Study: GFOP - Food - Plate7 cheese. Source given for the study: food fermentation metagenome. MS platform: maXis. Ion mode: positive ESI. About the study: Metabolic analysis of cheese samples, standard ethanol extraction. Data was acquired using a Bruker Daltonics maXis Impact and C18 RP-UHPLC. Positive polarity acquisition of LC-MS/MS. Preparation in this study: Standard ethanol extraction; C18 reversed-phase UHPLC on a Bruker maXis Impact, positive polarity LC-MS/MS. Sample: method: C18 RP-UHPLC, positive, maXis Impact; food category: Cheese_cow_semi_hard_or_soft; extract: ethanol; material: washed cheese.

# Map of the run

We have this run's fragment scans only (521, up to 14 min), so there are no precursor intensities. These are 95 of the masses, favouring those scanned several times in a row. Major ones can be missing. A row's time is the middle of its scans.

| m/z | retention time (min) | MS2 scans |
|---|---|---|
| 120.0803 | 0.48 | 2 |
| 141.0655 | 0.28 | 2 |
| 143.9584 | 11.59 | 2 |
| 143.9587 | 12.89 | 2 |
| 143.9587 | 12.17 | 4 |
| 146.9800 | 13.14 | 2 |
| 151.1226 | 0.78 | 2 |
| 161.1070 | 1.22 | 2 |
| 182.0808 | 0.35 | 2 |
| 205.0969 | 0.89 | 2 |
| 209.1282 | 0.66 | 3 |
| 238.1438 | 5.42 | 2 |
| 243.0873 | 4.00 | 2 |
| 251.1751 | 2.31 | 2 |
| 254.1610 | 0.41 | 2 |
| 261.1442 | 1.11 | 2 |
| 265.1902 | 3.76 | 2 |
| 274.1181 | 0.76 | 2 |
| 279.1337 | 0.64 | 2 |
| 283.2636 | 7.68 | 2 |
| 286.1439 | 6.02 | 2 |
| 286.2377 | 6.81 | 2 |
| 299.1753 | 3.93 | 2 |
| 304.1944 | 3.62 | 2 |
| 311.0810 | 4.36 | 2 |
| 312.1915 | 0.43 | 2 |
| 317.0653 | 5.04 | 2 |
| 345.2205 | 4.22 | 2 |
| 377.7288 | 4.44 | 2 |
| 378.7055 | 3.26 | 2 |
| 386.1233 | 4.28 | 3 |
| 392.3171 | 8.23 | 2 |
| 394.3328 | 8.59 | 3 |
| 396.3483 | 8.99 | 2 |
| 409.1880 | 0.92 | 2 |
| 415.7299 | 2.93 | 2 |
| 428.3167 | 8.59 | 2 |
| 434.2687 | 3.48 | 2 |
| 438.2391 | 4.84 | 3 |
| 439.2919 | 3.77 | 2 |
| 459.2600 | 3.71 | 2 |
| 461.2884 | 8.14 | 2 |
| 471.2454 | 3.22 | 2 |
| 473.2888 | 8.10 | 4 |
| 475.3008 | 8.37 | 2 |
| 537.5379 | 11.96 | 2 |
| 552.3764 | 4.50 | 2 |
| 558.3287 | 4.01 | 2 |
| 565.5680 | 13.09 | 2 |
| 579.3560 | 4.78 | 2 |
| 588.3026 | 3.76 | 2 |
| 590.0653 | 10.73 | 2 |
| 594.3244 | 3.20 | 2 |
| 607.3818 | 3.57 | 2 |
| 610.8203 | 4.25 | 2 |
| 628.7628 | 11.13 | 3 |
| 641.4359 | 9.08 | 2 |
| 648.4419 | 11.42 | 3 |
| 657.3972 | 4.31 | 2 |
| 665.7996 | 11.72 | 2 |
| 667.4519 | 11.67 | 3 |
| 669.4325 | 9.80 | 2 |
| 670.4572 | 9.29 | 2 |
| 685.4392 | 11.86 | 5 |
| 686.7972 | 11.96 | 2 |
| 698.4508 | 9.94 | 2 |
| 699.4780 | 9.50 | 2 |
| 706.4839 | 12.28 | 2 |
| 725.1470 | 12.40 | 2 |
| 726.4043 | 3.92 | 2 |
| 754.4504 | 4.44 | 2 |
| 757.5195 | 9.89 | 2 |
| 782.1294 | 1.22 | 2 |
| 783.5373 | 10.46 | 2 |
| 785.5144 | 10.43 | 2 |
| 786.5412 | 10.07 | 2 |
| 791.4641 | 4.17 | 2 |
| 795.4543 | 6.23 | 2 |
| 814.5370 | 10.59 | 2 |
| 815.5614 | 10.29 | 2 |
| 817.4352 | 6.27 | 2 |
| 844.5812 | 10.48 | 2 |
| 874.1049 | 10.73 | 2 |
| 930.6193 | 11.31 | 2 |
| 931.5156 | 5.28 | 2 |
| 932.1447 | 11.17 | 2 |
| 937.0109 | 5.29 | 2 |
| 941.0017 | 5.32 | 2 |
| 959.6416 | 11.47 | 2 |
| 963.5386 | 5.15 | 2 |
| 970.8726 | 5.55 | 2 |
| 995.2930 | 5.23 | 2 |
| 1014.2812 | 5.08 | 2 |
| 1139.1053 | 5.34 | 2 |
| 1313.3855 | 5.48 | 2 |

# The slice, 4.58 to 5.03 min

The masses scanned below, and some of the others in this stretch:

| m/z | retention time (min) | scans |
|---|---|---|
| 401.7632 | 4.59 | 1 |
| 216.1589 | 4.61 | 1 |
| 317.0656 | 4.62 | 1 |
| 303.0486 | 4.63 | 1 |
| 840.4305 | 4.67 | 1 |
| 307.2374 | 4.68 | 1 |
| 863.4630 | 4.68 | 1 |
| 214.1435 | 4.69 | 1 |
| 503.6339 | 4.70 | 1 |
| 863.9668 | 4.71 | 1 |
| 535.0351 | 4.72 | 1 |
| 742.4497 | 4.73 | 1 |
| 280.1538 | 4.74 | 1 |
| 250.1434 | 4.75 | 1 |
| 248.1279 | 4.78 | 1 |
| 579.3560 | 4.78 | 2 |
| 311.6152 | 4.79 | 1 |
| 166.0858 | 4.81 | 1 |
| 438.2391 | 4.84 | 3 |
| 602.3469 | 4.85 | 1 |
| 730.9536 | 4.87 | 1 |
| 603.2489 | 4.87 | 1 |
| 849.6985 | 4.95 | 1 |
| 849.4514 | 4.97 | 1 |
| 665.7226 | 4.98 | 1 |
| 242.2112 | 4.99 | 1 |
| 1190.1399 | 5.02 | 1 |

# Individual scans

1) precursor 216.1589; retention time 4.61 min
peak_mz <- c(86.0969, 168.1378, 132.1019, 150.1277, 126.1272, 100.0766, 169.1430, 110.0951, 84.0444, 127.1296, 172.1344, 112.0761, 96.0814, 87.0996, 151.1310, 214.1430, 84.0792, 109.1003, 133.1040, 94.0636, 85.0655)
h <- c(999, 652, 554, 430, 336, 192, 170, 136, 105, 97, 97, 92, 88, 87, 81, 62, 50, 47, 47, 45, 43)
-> Ion C11H22NO3+, likely [M+H]+ of C11H21NO3; structure open. Class: Carboxylic acids and derivatives.
Peaks:
  168.1378 C10H18NO+ (CH4O2 lost)
  150.1277 C10H16N+
  132.1019 C6H14NO2+ (C5H8O lost)
  126.1272 C8H16N+ (C3H6O3 lost)
  112.0761 C6H10NO+
  110.0951 C7H12N+
  109.1003 C8H13+
  100.0766 C5H10NO+
  96.0814 C6H10N+
  86.0969 C5H12N+
  85.0655 C5H9O+
  84.0444 C4H6NO+

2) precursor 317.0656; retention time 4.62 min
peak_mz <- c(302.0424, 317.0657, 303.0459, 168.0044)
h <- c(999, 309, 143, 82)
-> The ion is C16H13O7+. Class: Flavonoids.
Peaks:
  317.0657 precursor
  302.0424 C15H10O7+•

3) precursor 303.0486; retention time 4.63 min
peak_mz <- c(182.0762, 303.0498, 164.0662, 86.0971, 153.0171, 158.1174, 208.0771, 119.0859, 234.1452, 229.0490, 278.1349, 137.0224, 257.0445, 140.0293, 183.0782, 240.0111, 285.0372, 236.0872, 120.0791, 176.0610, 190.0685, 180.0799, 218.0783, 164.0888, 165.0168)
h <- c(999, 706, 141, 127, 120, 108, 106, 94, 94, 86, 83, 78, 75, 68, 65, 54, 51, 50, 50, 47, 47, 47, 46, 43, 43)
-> Low-mass fragments fit 119.0859 C9H11+, 86.0971 C5H12N+. Formula candidates: C9H12N4O6P+ 0.23. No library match.

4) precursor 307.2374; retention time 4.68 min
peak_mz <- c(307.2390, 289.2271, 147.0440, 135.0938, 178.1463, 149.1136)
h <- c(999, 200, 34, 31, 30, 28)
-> Ion C18H31N2O2+, likely [M+H]+ of C18H30N2O2; structure open.
Peaks:
  307.2390 precursor
  289.2271 C18H29N2O+ (H2O lost)
  178.1463 C11H18N2+•
  147.0440 C9H7O2+

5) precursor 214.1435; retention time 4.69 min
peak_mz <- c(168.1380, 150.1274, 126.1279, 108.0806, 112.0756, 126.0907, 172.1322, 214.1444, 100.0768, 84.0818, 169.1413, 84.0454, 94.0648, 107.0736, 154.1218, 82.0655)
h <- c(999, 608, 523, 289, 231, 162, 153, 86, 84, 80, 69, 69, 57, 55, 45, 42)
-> [M+H]+ of C11H19NO3; a weak lead is 4-methyl-2-[[(Z)-4-oxopent-2-en-2-yl]amino]pentanoic acid, CC(=O)C=C(C)NC(CC(C)C)C(=O)O or something close to it. Class: Carboxylic acids and derivatives.
Peaks:
  214.1444 precursor
  172.1322 C9H18NO2+ (C2H2O lost)
  168.1380 C10H18NO+ (CH2O2 lost)
  154.1218 C9H16NO+ (C2H4O2 lost)
  150.1274 C10H16N+ (CH2O2 + H2O lost)
  126.1279 C8H16N+ (C3H4O3 lost)
  126.0907 C7H12NO+ (C4H8O2 lost)
  112.0756 C6H10NO+
  108.0806 C7H10N+
  94.0648 C6H8N+
  84.0818 C5H10N+
  84.0454 C4H6NO+
  82.0655 C5H8N+

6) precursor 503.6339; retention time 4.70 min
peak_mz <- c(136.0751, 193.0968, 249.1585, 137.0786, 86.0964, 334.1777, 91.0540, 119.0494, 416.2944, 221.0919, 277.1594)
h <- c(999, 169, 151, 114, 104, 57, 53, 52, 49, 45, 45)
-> Low-mass fragments fit 91.0540 C7H7+, 86.0964 C5H12N+. No confident formula. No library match.

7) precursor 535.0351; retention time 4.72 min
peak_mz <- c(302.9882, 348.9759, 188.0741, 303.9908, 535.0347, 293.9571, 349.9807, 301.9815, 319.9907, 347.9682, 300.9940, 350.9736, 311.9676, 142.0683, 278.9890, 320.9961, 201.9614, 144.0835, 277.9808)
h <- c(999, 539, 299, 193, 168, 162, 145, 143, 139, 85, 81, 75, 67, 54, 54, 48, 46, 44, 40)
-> Formula candidates: C14H19N2O18S+ 0.12. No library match.

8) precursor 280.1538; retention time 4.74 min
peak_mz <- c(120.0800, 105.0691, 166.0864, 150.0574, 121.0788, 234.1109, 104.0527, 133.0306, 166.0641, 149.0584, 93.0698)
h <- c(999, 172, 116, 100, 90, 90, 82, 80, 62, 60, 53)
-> The ion is C15H22NO4+. Class: Carboxylic acids and derivatives.
Peaks:
  234.1109 C13H16NO3+ (C2H6O lost)
  166.0864 C9H12NO2+
  166.0641 C12H8N+
  149.0584 C9H9O2+
  120.0800 C8H10N+
  105.0691 C8H9+
  93.0698 C7H9+

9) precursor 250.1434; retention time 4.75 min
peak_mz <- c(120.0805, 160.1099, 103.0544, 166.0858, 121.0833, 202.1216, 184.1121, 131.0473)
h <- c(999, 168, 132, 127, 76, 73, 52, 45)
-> The ion is C14H20NO3+. Class: Carboxylic acids and derivatives.
Peaks:
  202.1216 C13H16NO+ (CH4O2 lost)
  184.1121 C13H14N+
  166.0858 C9H12NO2+ (C5H8O lost)
  120.0805 C8H10N+
  103.0544 C8H7+

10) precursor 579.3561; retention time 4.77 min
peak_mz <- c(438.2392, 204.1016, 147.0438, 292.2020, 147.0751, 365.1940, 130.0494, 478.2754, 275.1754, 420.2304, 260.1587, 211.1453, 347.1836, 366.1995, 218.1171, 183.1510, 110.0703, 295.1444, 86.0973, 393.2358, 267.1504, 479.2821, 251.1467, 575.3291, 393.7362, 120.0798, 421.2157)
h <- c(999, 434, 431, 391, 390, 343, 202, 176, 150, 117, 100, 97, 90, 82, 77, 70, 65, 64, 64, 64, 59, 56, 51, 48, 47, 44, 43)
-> Low-mass fragments fit 147.0751 C5H11N2O3+, 130.0494 C5H8NO3+, 86.0973 C5H12N+. No confident formula. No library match.

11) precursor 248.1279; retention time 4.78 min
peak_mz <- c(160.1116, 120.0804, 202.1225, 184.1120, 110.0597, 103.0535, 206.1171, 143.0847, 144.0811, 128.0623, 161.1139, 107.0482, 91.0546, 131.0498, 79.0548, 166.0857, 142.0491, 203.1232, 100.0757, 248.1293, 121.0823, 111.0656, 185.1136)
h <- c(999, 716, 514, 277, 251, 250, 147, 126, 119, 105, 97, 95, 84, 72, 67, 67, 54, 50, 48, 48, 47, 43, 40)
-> Ion C14H18NO3+, likely [M+H]+ of C14H17NO3; structure open. Class: Carboxylic acids and derivatives.
Peaks:
  248.1293 precursor
  206.1171 C12H16NO2+ (C2H2O lost)
  202.1225 C13H16NO+ (CH2O2 lost)
  184.1120 C13H14N+ (CH2O2 + H2O lost)
  166.0857 C9H12NO2+ (C5H6O lost)
  160.1116 C11H14N+ (C3H4O3 lost)
  144.0811 C10H10N+
  143.0847 C11H11+
  142.0491 C6H8NO3+
  131.0498 C9H7O+
  128.0623 C10H8+•
  120.0804 C8H10N+
  110.0597 C6H8NO+
  107.0482 C7H7O+
  103.0535 C8H7+
  100.0757 C5H10NO+
  91.0546 C7H7+
  79.0548 C6H7+
Candidates for C14H17NO3 [M+H]+, with the chance of each:
  2-(4-oxopent-2-en-2-ylamino)-3-phenylpropanoic acid, CC(=O)C=C(C)NC(Cc1ccccc1)C(=O)O (44%)
  not listed (56%)

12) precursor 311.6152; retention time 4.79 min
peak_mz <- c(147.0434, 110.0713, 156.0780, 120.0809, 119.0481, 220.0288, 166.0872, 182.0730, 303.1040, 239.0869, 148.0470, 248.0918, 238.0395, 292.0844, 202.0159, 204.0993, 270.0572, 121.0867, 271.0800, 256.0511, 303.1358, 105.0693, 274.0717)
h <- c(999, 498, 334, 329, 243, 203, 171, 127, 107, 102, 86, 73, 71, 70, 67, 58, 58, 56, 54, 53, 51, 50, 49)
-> No confident formula. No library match.

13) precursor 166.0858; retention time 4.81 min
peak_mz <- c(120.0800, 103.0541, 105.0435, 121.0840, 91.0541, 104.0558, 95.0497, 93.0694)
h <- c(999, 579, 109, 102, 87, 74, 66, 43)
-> C9H11NO2, seen as [M+H]+. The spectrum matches Phenylalanine, NC(Cc1ccccc1)C(=O)O (MSI level 2). (Organic acids and derivatives / Carboxylic acids and derivatives).
Peaks:
  120.0800 C8H10N+ phenylalanine immonium
  103.0541 C8H7+ (CH5NO2 lost)
  95.0497 C6H7O+ (C3H5NO lost)
  93.0694 C7H9+ (piece *Cc1ccccc1)
  91.0541 C7H7+ benzyl/tropylium

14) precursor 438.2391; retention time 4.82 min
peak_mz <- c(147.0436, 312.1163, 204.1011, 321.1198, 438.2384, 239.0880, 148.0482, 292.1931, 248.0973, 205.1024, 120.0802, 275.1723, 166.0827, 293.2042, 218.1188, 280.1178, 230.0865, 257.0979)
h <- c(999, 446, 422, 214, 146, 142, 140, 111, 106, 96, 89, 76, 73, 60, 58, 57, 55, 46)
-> Tentatively Dicoumaroyl Spermidine, O=C(C=Cc1ccc(O)cc1)NCCCCNCCCNC(=O)C=Cc1ccc(O)cc1 (C25H31N3O4, [M+H]+).
Peaks:
  438.2384 precursor
  312.1163 C22H16O2+•
  292.1931 C20H24N2+•
  239.0880 C10H13N3O4+•
  218.1188 C13H16NO2+
  204.1011 C12H14NO2+
  166.0827 C4H12N3O4+
  147.0436 C9H7O2+
  120.0802 C8H10N+
Candidates for C25H31N3O4 [M+H]+, with the chance of each:
  Dicoumaroyl Spermidine, O=C(C=Cc1ccc(O)cc1)NCCCCNCCCNC(=O)C=Cc1ccc(O)cc1 (56%)
  O=C1CC(c2ccc(O)cc2)NCCCN(C(=O)C=Cc2ccc(O)cc2)CCCCN1 (22%)
  not listed (22%)

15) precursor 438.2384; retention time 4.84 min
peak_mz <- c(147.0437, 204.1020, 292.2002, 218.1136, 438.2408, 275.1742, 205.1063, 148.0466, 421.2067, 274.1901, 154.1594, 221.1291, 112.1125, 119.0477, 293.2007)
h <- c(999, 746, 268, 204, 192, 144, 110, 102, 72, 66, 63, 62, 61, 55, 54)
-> Tentative: Dicoumaroyl Spermidine (C25H31N3O4, [M+H]+), N(CCCCNC(=O)C=Cc1ccc(O)cc1)CCCNC(=O)C=Cc1ccc(O)cc1, or a close isomer. Class: Benzene and substituted derivatives.
Peaks:
  438.2408 precursor
  292.2002 C16H26N3O2+
  275.1742 C16H23N2O2+
  274.1901 C16H24N3O+
  221.1291 C12H17N2O2+
  204.1020 C12H14NO2+
  147.0437 C9H7O2+

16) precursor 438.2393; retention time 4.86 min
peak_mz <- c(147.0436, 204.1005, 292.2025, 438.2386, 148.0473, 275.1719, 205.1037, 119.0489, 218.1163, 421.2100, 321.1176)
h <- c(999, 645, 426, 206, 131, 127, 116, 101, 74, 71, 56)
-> Level 3: C25H31N3O4 | [M+H]+ | Dicoumaroyl Spermidine or isomer | O=C(C=Cc1ccc(O)cc1)NCCCCNCCCNC(=O)C=Cc1ccc(O)cc1. (Benzene and substituted derivatives).
Peaks:
  438.2386 precursor
  421.2100 C25H29N2O4+ (NH3 lost)
  292.2025 C16H26N3O2+
  204.1005 C12H14NO2+
  147.0436 C9H7O2+
  119.0489 C8H7O+

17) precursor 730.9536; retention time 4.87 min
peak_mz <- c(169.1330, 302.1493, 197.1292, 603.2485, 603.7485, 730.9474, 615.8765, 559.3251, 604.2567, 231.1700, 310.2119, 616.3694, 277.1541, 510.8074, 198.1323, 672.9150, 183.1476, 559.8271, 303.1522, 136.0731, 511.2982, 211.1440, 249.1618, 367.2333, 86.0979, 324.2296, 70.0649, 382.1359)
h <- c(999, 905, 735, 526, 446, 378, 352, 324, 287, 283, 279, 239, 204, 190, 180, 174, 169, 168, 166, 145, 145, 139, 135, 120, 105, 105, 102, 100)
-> Low-mass fragments fit 70.0649 C4H8N+. No confident formula. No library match.

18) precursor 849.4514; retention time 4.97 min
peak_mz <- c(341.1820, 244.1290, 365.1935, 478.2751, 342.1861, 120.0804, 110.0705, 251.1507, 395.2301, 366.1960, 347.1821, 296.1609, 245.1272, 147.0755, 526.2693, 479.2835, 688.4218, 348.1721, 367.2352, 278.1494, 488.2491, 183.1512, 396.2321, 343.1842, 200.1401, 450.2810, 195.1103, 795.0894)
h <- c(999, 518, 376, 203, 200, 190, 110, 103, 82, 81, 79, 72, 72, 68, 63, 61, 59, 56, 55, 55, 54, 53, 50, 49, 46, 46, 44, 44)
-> Low-mass fragments fit 147.0755 C5H11N2O3+, 120.0804 C8H10N+. No confident formula. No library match.

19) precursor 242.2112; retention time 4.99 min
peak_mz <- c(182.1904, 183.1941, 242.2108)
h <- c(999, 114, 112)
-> Ion C14H28NO2+, likely [M+H]+ of C14H27NO2; structure open.
Peaks:
  242.2108 precursor
  182.1904 C12H24N+ (C2H4O2 lost)

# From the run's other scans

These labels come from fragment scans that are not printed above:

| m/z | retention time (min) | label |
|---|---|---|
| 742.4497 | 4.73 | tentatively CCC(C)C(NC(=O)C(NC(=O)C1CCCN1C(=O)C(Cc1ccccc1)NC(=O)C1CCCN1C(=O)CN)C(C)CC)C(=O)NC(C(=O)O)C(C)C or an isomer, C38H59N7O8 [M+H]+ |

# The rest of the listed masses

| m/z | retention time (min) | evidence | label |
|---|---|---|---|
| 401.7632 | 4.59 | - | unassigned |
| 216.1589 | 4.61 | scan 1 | probably C11H21NO3 [M+H]+ |
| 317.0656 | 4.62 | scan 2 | C16H13O7+ |
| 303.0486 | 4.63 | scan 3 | unassigned |
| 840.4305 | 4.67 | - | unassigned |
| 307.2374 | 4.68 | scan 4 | probably C18H30N2O2 [M+H]+ |
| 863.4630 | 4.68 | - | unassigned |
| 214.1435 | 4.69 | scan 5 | tentatively 4-methyl-2-[[(Z)-4-oxopent-2-en-2-yl]amino]pentanoic acid or an isomer, C11H19NO3 [M+H]+ |
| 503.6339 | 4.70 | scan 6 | unassigned |
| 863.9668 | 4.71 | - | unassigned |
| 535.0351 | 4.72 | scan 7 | unassigned |
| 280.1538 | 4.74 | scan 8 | C15H22NO4+ |
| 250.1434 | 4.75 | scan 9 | C14H20NO3+ |
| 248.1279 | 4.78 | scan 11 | probably C14H17NO3 [M+H]+ |
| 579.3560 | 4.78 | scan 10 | unassigned |
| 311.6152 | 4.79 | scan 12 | unassigned |
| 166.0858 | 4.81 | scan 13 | putatively Phenylalanine, C9H11NO2 [M+H]+ |
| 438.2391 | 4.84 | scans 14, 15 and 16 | tentatively Dicoumaroyl Spermidine, C25H31N3O4 [M+H]+ |
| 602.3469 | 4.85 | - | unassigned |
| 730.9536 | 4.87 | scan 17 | unassigned |
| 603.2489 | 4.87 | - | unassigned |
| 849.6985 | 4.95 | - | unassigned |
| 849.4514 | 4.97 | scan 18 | unassigned |
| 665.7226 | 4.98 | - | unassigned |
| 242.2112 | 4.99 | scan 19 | probably C14H27NO2 [M+H]+ |
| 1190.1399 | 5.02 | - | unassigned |